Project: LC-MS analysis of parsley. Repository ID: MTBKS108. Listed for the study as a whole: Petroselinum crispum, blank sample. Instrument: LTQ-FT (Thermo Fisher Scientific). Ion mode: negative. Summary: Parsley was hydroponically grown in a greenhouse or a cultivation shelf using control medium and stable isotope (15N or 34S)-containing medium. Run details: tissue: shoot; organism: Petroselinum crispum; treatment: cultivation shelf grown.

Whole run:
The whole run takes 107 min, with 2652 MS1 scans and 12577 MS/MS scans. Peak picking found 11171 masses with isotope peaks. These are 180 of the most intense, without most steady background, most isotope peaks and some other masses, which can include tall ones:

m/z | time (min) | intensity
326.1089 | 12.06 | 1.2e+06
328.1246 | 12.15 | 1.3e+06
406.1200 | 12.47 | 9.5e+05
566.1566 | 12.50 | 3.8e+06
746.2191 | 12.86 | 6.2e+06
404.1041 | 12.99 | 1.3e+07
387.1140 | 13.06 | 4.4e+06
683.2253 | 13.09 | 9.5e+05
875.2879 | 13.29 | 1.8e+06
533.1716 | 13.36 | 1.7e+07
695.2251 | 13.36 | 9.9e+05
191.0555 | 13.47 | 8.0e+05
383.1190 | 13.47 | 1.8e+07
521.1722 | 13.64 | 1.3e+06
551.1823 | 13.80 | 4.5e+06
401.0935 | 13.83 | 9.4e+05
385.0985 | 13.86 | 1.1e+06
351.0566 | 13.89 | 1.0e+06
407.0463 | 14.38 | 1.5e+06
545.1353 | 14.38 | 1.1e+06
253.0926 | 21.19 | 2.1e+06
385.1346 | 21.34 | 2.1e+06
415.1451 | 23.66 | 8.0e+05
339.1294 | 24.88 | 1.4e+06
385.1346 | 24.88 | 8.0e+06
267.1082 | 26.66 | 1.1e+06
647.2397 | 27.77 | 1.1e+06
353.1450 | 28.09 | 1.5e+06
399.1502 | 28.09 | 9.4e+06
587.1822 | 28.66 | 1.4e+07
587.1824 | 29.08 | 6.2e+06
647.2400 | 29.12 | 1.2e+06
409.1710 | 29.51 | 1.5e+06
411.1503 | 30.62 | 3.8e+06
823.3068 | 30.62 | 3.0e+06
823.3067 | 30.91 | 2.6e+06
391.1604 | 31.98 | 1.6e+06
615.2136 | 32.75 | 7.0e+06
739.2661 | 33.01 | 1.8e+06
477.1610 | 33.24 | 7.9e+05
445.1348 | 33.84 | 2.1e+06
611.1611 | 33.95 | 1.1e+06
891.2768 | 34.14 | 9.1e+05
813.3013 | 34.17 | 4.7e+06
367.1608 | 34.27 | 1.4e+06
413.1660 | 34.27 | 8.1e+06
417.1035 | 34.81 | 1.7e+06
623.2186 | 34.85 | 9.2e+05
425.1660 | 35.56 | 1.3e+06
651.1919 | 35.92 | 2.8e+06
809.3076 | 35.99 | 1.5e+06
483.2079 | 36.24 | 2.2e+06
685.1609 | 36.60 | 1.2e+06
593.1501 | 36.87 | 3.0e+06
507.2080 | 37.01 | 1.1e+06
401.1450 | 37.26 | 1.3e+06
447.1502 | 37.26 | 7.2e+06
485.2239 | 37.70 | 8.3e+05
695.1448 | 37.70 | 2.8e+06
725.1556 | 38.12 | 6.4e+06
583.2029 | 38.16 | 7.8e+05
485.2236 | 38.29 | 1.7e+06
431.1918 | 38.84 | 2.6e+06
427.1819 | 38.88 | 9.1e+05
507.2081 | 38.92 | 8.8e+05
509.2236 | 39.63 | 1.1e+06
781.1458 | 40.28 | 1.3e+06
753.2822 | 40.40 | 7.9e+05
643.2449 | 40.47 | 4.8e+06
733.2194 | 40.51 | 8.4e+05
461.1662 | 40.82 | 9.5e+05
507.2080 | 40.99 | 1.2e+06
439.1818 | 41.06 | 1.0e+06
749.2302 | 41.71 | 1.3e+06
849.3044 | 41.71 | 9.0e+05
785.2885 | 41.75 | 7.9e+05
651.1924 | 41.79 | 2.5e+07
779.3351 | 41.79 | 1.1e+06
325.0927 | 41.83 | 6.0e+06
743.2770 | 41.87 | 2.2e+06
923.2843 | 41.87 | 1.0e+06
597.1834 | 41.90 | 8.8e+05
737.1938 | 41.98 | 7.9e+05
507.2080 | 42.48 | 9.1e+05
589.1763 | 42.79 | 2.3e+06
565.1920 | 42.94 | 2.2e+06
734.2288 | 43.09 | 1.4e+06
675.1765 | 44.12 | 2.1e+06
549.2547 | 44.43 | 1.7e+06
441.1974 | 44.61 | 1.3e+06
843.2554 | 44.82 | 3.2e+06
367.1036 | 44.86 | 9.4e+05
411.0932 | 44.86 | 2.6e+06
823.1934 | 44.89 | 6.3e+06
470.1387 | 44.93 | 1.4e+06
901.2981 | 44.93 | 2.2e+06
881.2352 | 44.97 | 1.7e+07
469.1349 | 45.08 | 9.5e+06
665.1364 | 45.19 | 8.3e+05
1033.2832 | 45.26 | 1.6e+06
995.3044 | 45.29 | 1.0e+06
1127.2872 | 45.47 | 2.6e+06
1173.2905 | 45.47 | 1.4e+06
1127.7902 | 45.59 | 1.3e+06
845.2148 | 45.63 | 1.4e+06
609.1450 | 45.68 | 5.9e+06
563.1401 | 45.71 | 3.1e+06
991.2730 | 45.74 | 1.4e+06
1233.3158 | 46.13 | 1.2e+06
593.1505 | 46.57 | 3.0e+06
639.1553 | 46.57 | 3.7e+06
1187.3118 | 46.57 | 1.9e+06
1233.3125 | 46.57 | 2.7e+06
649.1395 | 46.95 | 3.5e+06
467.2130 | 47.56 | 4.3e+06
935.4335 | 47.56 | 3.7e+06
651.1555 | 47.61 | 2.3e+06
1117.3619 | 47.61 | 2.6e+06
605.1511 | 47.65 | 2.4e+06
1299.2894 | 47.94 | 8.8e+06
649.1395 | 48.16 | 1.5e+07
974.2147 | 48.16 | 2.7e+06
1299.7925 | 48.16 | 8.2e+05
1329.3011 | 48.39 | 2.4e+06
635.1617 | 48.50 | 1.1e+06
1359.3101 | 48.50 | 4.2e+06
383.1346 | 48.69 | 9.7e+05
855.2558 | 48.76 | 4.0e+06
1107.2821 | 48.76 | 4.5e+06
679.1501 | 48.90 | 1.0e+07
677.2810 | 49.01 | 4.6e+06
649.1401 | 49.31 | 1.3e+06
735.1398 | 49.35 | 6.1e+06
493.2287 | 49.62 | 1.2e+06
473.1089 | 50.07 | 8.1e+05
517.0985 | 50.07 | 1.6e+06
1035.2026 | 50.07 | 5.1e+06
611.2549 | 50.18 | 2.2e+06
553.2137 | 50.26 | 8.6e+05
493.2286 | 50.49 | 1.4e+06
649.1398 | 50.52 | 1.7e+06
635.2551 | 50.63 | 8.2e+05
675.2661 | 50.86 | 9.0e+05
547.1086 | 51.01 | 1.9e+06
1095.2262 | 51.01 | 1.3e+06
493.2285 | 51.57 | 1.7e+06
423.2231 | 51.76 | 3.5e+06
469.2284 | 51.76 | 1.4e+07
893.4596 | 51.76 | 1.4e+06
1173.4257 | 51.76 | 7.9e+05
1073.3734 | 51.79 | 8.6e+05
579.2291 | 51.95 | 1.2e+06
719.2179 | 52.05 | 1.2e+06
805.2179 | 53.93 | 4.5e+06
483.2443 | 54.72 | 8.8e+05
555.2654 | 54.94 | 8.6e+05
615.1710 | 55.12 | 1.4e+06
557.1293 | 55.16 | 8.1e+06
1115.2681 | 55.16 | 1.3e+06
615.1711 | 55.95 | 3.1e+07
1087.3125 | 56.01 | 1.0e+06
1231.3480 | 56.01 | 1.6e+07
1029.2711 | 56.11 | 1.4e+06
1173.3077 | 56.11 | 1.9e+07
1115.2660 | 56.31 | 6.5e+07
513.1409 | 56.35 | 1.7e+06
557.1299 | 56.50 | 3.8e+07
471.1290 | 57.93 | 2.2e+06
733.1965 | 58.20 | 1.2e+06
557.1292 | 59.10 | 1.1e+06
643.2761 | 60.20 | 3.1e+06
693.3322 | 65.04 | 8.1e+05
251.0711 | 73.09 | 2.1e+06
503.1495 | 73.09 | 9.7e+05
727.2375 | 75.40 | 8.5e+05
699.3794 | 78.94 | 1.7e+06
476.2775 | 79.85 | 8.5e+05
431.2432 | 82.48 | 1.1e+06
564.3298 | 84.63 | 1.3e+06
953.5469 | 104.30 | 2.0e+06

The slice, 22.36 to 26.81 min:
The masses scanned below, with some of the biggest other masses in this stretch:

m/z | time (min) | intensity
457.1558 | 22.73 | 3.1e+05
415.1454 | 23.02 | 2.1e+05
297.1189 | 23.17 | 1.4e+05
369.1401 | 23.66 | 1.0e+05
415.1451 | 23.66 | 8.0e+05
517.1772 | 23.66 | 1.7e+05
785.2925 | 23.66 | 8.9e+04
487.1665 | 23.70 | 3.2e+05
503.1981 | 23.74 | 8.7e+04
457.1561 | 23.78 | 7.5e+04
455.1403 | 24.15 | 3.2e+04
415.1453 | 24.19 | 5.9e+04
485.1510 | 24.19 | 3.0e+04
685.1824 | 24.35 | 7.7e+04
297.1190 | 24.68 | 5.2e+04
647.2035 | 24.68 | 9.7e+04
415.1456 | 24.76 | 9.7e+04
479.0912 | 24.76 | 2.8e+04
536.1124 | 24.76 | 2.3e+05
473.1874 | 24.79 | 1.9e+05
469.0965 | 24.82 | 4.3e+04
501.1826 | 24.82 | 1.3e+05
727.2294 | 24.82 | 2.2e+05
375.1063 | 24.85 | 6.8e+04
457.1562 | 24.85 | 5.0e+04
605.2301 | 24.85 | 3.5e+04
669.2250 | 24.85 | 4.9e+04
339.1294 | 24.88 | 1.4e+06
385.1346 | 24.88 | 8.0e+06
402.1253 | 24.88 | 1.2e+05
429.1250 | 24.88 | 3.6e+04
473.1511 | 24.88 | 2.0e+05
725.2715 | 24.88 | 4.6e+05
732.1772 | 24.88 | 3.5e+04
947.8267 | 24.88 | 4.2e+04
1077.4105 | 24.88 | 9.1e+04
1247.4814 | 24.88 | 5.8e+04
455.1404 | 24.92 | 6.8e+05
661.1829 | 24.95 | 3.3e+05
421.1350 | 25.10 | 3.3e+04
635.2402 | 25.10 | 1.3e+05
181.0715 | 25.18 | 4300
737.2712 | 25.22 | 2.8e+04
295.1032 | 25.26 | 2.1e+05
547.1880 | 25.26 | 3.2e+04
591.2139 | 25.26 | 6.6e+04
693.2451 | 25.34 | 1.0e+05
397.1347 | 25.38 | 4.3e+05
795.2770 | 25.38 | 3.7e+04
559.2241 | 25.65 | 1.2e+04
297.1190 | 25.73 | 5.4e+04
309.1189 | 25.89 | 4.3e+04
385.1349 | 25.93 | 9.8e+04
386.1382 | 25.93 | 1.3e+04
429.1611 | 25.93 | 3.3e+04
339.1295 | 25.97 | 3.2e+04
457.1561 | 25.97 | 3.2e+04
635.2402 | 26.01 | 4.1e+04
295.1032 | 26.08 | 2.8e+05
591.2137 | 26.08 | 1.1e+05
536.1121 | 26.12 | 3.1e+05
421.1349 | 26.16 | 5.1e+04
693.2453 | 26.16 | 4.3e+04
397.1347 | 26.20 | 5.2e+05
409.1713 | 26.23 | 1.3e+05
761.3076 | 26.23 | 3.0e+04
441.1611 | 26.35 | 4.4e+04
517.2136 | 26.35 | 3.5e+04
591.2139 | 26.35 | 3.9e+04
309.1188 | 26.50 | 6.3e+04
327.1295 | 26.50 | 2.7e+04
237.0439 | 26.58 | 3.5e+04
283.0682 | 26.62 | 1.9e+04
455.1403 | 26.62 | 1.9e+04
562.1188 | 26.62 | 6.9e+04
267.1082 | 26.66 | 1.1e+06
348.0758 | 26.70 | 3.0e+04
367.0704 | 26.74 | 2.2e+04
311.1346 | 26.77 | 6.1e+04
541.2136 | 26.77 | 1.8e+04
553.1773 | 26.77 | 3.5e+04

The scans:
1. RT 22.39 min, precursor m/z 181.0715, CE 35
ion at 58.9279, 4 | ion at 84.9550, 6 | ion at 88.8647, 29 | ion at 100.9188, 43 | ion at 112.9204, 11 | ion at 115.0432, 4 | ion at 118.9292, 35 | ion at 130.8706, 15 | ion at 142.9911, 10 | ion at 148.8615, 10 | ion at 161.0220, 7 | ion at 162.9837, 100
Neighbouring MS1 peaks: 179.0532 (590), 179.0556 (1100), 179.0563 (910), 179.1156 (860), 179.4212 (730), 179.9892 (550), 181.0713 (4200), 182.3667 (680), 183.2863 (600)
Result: Best ion formula, uncertain: C6H13O6-. Some main peaks are unassigned, so the spectrum may be mixed.

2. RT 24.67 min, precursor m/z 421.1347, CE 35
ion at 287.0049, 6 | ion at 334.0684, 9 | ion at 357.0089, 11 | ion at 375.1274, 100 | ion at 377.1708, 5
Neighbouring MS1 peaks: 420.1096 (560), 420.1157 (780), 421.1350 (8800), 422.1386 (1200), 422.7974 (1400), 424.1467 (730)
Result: The ion is C17H25O12-.

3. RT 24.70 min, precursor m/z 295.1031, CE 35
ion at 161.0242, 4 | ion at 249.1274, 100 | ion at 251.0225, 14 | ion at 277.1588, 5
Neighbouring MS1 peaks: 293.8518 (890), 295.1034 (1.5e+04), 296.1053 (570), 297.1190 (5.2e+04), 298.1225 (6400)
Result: Best ion formula, uncertain: C11H19O9-. This ion alone may not settle the call. Some main peaks are unassigned, so the spectrum may be mixed.

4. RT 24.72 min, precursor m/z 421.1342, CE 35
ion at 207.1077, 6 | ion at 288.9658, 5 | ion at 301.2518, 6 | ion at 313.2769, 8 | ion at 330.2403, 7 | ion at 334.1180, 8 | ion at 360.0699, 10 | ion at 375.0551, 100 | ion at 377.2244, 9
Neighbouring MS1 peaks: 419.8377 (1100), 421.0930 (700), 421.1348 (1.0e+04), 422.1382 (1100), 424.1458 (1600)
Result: Best ion formula, uncertain: C17H25O12-. This scan alone may not settle the call. Some main peaks are unassigned, so the spectrum may be mixed.

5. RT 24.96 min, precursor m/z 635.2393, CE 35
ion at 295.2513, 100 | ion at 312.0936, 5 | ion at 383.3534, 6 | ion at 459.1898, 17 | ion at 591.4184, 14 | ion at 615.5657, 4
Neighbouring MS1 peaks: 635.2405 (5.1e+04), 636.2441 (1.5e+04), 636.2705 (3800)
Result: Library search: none. Formula candidates: C37H35N2O8-, score 0.18.

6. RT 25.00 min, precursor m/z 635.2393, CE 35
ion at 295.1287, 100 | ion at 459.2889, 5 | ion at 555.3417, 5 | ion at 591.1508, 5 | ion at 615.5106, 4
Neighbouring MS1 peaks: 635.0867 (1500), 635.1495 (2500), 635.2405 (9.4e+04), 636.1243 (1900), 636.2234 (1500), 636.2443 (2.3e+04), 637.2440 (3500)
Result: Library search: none. Formula candidates: C37H35N2O8-, score 0.26.

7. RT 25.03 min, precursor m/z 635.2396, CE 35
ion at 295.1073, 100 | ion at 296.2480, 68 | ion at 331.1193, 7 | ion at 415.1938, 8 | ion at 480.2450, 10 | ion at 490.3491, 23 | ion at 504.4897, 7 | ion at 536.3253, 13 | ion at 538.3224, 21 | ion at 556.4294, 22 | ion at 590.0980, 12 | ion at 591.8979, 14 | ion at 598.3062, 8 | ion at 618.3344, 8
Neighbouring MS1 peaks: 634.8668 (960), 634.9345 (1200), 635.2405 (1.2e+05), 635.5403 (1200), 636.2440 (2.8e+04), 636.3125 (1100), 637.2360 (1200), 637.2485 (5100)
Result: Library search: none. Formula candidates: C37H35N2O8-, score 0.27.

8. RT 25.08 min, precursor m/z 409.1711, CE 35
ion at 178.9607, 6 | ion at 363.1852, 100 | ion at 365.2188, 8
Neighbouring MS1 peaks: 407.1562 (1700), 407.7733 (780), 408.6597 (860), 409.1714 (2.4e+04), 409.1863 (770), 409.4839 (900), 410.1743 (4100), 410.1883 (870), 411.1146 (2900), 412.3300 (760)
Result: The ion is C17H29O11-. This scan alone may not settle the call. Some main peaks are unassigned, so the spectrum may be mixed.

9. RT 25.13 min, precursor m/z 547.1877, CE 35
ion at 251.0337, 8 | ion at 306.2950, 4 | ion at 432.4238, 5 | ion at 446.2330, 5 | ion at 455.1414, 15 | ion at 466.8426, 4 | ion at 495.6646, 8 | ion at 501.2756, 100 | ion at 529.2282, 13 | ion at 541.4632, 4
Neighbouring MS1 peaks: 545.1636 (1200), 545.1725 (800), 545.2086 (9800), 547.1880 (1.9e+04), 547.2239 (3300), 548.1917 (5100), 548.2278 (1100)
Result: Best ion formula, uncertain: C20H35O17-. This scan alone may not settle the call. Some main peaks are unassigned, so the spectrum may be mixed.

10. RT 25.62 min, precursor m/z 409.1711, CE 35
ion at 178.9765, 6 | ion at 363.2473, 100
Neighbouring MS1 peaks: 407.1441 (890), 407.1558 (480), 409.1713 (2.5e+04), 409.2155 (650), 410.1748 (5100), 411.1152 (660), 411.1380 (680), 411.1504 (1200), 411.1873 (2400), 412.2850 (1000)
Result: Best ion formula, uncertain: C17H29O11-. This scan alone may not settle the call. Some main peaks are unassigned, so the spectrum may be mixed.

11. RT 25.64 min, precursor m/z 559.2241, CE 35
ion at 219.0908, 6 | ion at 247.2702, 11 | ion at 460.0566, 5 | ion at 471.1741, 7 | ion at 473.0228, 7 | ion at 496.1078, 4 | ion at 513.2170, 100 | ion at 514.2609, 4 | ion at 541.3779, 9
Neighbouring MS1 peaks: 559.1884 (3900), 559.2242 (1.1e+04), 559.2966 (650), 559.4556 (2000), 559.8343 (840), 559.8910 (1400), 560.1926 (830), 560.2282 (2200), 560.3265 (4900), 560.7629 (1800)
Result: Best ion formula, uncertain: C22H39O16-. Estimated probability 0.57.
Assigned peaks:
  513.2170 = C21H37O14- (CH2O2 lost)
  471.1741 = C18H31O14- (C4H8O2 lost)

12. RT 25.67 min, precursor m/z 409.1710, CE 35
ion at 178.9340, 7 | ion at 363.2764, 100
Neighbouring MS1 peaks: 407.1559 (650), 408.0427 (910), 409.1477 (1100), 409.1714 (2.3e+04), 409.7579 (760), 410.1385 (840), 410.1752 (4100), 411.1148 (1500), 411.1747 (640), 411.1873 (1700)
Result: Best ion formula, uncertain: C17H29O11-. This scan alone may not settle the call. Some main peaks are unassigned, so the spectrum may be mixed.

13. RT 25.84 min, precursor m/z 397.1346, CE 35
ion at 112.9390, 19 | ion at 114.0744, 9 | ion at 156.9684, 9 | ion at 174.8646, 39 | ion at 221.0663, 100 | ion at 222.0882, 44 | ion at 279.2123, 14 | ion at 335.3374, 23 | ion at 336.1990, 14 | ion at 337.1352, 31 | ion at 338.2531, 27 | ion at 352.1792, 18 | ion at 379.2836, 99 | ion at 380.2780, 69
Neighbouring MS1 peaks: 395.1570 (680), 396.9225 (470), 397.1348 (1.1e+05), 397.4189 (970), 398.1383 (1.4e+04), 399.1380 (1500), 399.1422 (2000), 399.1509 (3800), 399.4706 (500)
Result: Best ion formula, uncertain: C15H25O12-. Some main peaks are unassigned, so the spectrum may be mixed.

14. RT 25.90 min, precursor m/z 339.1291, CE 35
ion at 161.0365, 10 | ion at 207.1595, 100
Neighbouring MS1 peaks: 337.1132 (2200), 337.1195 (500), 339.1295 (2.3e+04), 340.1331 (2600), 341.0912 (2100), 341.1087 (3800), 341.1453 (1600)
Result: Best ion formula, uncertain: C13H23O10-. This ion alone may not settle the call. Estimated probability 0.79.
Assigned peaks:
  207.1595 = C10H23O4-

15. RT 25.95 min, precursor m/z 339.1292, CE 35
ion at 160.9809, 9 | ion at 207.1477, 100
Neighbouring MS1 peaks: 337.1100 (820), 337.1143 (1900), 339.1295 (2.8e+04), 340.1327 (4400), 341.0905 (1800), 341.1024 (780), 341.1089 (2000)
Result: Best ion formula, uncertain: C13H23O10-. This ion alone may not settle the call. Some main peaks are unassigned, so the spectrum may be mixed.

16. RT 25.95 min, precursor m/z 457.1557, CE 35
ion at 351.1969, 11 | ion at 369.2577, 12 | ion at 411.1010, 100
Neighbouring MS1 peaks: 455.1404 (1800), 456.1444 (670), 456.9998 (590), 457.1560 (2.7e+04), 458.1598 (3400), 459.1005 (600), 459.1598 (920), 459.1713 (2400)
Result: Best ion formula, uncertain: C17H29O14-. This scan alone may not settle the call. Some main peaks are unassigned, so the spectrum may be mixed.

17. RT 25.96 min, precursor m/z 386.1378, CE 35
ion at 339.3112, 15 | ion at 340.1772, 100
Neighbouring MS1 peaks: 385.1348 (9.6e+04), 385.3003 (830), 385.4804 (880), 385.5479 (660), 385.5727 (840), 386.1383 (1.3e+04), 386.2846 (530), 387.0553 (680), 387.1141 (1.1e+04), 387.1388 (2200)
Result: Best ion formula, uncertain: C14H25O12-. The selected precursor is its M+1 isotope peak.

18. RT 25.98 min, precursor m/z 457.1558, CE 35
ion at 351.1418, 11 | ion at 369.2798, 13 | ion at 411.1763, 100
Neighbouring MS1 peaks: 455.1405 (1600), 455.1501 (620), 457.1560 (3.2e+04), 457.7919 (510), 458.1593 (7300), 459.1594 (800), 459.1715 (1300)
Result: Best ion formula, uncertain: C17H29O14-. This scan alone may not settle the call. Some main peaks are unassigned, so the spectrum may be mixed.

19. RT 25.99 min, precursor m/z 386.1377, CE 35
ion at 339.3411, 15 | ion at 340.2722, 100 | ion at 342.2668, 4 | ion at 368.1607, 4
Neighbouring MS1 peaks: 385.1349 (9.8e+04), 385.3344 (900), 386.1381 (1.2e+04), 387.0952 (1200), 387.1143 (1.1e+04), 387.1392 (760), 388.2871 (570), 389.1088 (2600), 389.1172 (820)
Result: Best ion formula, uncertain: C14H25O12-. The selected precursor is its M+1 isotope peak.

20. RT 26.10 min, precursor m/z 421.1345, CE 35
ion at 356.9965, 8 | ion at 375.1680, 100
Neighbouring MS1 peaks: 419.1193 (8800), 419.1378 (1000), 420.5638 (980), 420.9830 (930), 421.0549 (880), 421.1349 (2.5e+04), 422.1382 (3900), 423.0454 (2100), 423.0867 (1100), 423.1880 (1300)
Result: The ion is C17H25O12-. This scan alone may not settle the call. Some main peaks are unassigned, so the spectrum may be mixed.

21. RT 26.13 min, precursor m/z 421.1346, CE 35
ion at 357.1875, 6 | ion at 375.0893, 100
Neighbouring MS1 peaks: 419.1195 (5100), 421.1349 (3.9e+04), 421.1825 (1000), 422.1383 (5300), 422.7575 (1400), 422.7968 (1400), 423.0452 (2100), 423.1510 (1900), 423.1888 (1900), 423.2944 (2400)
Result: The ion is C17H25O12-. This scan alone may not settle the call. Some main peaks are unassigned, so the spectrum may be mixed.

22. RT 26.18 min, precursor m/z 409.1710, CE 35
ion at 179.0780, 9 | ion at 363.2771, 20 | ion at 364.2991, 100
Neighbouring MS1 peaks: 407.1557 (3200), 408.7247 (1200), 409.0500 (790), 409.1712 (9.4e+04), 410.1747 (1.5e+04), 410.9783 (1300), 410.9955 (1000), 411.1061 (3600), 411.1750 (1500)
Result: The ion is C17H29O11-. This scan alone may not settle the call. Some main peaks are unassigned, so the spectrum may be mixed.

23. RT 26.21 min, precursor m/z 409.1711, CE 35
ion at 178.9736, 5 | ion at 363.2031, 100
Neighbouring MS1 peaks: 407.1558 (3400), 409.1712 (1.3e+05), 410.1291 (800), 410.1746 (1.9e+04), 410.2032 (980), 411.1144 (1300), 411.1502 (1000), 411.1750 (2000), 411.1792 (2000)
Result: The ion is C17H29O11-. This scan alone may not settle the call. Some main peaks are unassigned, so the spectrum may be mixed.

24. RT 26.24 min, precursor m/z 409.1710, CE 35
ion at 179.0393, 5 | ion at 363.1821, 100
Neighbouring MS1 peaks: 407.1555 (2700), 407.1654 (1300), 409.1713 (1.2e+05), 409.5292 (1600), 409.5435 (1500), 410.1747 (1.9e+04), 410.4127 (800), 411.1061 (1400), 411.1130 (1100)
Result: The ion is C17H29O11-. This scan alone may not settle the call. Some main peaks are unassigned, so the spectrum may be mixed.

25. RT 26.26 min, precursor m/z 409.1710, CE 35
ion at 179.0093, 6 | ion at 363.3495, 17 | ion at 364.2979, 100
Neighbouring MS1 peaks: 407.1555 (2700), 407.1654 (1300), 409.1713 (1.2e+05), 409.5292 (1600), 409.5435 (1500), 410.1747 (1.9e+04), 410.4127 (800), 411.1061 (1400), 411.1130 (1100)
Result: The ion is C17H29O11-. This scan alone may not settle the call. Some main peaks are unassigned, so the spectrum may be mixed.

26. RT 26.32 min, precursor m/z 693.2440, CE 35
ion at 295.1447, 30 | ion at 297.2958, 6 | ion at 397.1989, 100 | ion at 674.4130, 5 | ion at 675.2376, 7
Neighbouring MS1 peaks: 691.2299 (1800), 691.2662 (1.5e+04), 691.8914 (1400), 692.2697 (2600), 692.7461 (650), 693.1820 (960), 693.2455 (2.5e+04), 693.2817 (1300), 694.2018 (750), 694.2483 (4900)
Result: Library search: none. Formula candidates: C39H37N2O10-, score 0.10.

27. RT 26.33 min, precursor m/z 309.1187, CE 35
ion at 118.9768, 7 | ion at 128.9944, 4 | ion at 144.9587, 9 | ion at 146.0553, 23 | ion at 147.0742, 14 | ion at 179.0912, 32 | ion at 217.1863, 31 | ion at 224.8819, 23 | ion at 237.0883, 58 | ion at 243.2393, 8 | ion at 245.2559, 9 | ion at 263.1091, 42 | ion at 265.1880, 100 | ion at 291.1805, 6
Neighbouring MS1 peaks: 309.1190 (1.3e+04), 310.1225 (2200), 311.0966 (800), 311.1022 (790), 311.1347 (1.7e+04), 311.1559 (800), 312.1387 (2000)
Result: Best ion formula, uncertain: C12H21O9-. This scan alone may not settle the call. Some main peaks are unassigned, so the spectrum may be mixed.

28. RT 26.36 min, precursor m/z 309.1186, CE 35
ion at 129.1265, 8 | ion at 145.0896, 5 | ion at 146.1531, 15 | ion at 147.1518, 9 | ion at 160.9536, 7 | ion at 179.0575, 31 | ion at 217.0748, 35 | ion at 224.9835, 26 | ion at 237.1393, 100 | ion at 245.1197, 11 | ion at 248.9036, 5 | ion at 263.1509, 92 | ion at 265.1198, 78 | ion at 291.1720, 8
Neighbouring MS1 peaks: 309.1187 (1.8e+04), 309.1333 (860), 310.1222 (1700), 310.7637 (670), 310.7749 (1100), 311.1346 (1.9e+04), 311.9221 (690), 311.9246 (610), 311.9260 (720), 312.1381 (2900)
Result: Best ion formula, uncertain: C12H21O9-. This scan alone may not settle the call. Some main peaks are unassigned, so the spectrum may be mixed.

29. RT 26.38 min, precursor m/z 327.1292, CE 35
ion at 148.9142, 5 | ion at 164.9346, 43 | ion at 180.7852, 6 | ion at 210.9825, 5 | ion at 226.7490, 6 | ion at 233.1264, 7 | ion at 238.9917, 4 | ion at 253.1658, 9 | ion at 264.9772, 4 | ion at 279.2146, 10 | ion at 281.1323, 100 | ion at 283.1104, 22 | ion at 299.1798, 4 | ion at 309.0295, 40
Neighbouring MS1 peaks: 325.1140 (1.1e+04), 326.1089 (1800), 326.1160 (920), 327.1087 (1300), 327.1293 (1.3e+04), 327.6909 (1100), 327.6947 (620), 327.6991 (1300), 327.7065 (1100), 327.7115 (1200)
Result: Best ion formula, uncertain: C12H23O10-. This ion alone may not settle the call. Some main peaks are unassigned, so the spectrum may be mixed.

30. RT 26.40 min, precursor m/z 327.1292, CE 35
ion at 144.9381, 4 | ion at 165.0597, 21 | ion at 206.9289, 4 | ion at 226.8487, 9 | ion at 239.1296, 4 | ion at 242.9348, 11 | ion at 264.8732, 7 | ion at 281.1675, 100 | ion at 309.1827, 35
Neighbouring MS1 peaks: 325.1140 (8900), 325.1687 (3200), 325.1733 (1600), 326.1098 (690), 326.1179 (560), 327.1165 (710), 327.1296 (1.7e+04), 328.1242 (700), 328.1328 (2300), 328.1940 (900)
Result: Best ion formula, uncertain: C12H23O10-. This ion alone may not settle the call. Some main peaks are unassigned, so the spectrum may be mixed.

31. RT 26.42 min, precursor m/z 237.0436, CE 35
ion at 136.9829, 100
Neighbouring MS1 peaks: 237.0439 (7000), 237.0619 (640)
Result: Likely inorganic or metal-containing ion. Estimated probability 0.65.

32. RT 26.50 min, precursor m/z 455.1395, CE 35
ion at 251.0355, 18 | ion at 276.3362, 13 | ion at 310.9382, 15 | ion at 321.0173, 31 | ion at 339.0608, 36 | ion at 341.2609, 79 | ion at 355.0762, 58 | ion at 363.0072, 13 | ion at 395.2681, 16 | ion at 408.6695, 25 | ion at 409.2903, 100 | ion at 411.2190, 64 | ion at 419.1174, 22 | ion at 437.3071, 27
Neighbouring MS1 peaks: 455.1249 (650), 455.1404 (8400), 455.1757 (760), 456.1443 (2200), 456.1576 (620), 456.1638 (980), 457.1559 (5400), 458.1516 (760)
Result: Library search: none. No confident formula. Neutral losses: 2 H2O to 419.1174.

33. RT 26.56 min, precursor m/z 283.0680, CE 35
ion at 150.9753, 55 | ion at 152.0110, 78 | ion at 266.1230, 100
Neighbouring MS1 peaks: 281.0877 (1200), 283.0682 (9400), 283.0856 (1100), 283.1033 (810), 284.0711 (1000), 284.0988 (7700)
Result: Best ion formula, uncertain: C10H11N4O6-. Some main peaks are unassigned, so the spectrum may be mixed.

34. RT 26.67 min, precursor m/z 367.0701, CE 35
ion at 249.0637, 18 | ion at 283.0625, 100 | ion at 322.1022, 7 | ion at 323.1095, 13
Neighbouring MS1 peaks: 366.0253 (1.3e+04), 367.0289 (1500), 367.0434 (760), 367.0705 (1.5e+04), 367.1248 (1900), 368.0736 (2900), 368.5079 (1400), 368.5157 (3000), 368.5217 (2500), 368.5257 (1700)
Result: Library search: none. Formula candidates: C15H16N2O7P-, score 0.39; C16H16ClN2O6-, score 0.17.

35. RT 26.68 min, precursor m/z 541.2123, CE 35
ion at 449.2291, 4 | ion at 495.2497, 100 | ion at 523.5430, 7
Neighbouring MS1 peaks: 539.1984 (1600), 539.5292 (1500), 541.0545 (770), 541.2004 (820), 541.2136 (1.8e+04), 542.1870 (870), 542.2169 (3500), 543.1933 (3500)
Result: Best ion formula, uncertain: C22H37O15-. This scan alone may not settle the call. Some main peaks are unassigned, so the spectrum may be mixed.

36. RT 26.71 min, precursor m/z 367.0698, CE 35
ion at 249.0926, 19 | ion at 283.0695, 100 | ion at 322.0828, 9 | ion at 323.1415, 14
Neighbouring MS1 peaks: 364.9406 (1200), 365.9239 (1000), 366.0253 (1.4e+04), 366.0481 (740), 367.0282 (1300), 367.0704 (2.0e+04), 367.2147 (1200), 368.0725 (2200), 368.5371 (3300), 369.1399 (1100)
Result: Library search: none. Formula candidates: C15H16N2O7P-, score 0.52. The first would be C15H17N2O7P as [M-H]-.

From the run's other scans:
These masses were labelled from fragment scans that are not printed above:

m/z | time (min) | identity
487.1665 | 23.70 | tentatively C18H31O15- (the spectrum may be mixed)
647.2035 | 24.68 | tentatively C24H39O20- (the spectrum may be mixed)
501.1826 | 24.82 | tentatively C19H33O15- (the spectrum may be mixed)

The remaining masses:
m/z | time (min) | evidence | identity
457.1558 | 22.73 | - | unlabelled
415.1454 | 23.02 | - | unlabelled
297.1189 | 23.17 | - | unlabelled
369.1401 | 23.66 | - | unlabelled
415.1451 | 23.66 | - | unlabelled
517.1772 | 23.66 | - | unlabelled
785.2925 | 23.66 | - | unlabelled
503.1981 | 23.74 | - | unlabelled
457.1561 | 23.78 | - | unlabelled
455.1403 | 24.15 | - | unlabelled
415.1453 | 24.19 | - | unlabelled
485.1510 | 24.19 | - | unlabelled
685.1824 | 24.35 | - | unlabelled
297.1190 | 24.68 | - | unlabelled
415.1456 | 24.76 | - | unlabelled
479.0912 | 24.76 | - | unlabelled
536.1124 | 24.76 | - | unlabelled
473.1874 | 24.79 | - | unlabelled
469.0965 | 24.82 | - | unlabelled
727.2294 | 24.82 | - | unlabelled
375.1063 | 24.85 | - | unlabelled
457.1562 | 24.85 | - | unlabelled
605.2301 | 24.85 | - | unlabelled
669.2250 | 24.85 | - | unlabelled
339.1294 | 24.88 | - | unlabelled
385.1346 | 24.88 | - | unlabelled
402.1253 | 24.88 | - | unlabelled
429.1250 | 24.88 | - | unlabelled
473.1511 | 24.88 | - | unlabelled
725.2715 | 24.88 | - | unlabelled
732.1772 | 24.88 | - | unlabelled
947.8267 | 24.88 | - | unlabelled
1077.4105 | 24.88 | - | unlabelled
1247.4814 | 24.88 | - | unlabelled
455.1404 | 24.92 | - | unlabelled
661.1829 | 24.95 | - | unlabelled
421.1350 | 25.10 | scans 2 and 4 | probably C17H25O12-
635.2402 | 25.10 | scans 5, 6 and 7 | unlabelled
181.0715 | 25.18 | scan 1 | tentatively C6H13O6- (the spectrum may be mixed)
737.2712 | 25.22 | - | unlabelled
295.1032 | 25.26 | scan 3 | tentatively C11H19O9- (the spectrum may be mixed)
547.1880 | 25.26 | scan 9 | tentatively C20H35O17- (the spectrum may be mixed)
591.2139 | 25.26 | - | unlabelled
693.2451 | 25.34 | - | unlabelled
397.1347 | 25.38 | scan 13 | tentatively C15H25O12- (the spectrum may be mixed)
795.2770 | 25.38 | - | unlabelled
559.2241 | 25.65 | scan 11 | tentatively C22H39O16-
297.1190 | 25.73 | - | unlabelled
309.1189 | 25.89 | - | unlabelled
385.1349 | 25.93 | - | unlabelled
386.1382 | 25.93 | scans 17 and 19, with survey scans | probably an isotope peak of 385.1349
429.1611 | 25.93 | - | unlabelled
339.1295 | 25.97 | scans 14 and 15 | tentatively C13H23O10-
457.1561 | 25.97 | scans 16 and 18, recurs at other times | tentatively C17H29O14- (the spectrum may be mixed) (perhaps background, or a peak's tail)
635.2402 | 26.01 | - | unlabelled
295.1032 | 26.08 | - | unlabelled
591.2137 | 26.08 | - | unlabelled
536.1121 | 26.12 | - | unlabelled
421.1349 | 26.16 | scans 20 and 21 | probably C17H25O12- (the spectrum may be mixed)
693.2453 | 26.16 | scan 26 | unlabelled
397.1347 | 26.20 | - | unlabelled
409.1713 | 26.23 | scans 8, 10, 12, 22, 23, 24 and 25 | probably C17H29O11- (the spectrum may be mixed)
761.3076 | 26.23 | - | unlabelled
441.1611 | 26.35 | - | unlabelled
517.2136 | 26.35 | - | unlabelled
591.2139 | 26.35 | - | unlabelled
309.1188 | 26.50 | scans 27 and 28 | tentatively C12H21O9- (the spectrum may be mixed)
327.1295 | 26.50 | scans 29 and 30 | tentatively C12H23O10- (the spectrum may be mixed)
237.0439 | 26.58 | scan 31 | probably an inorganic or metal-containing ion
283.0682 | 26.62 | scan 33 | tentatively C10H11N4O6- (the spectrum may be mixed)
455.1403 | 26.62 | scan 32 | unlabelled
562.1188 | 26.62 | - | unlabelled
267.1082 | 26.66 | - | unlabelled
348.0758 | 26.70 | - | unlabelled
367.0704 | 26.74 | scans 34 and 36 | unlabelled
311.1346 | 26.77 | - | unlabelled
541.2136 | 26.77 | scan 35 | tentatively C22H37O15- (the spectrum may be mixed)
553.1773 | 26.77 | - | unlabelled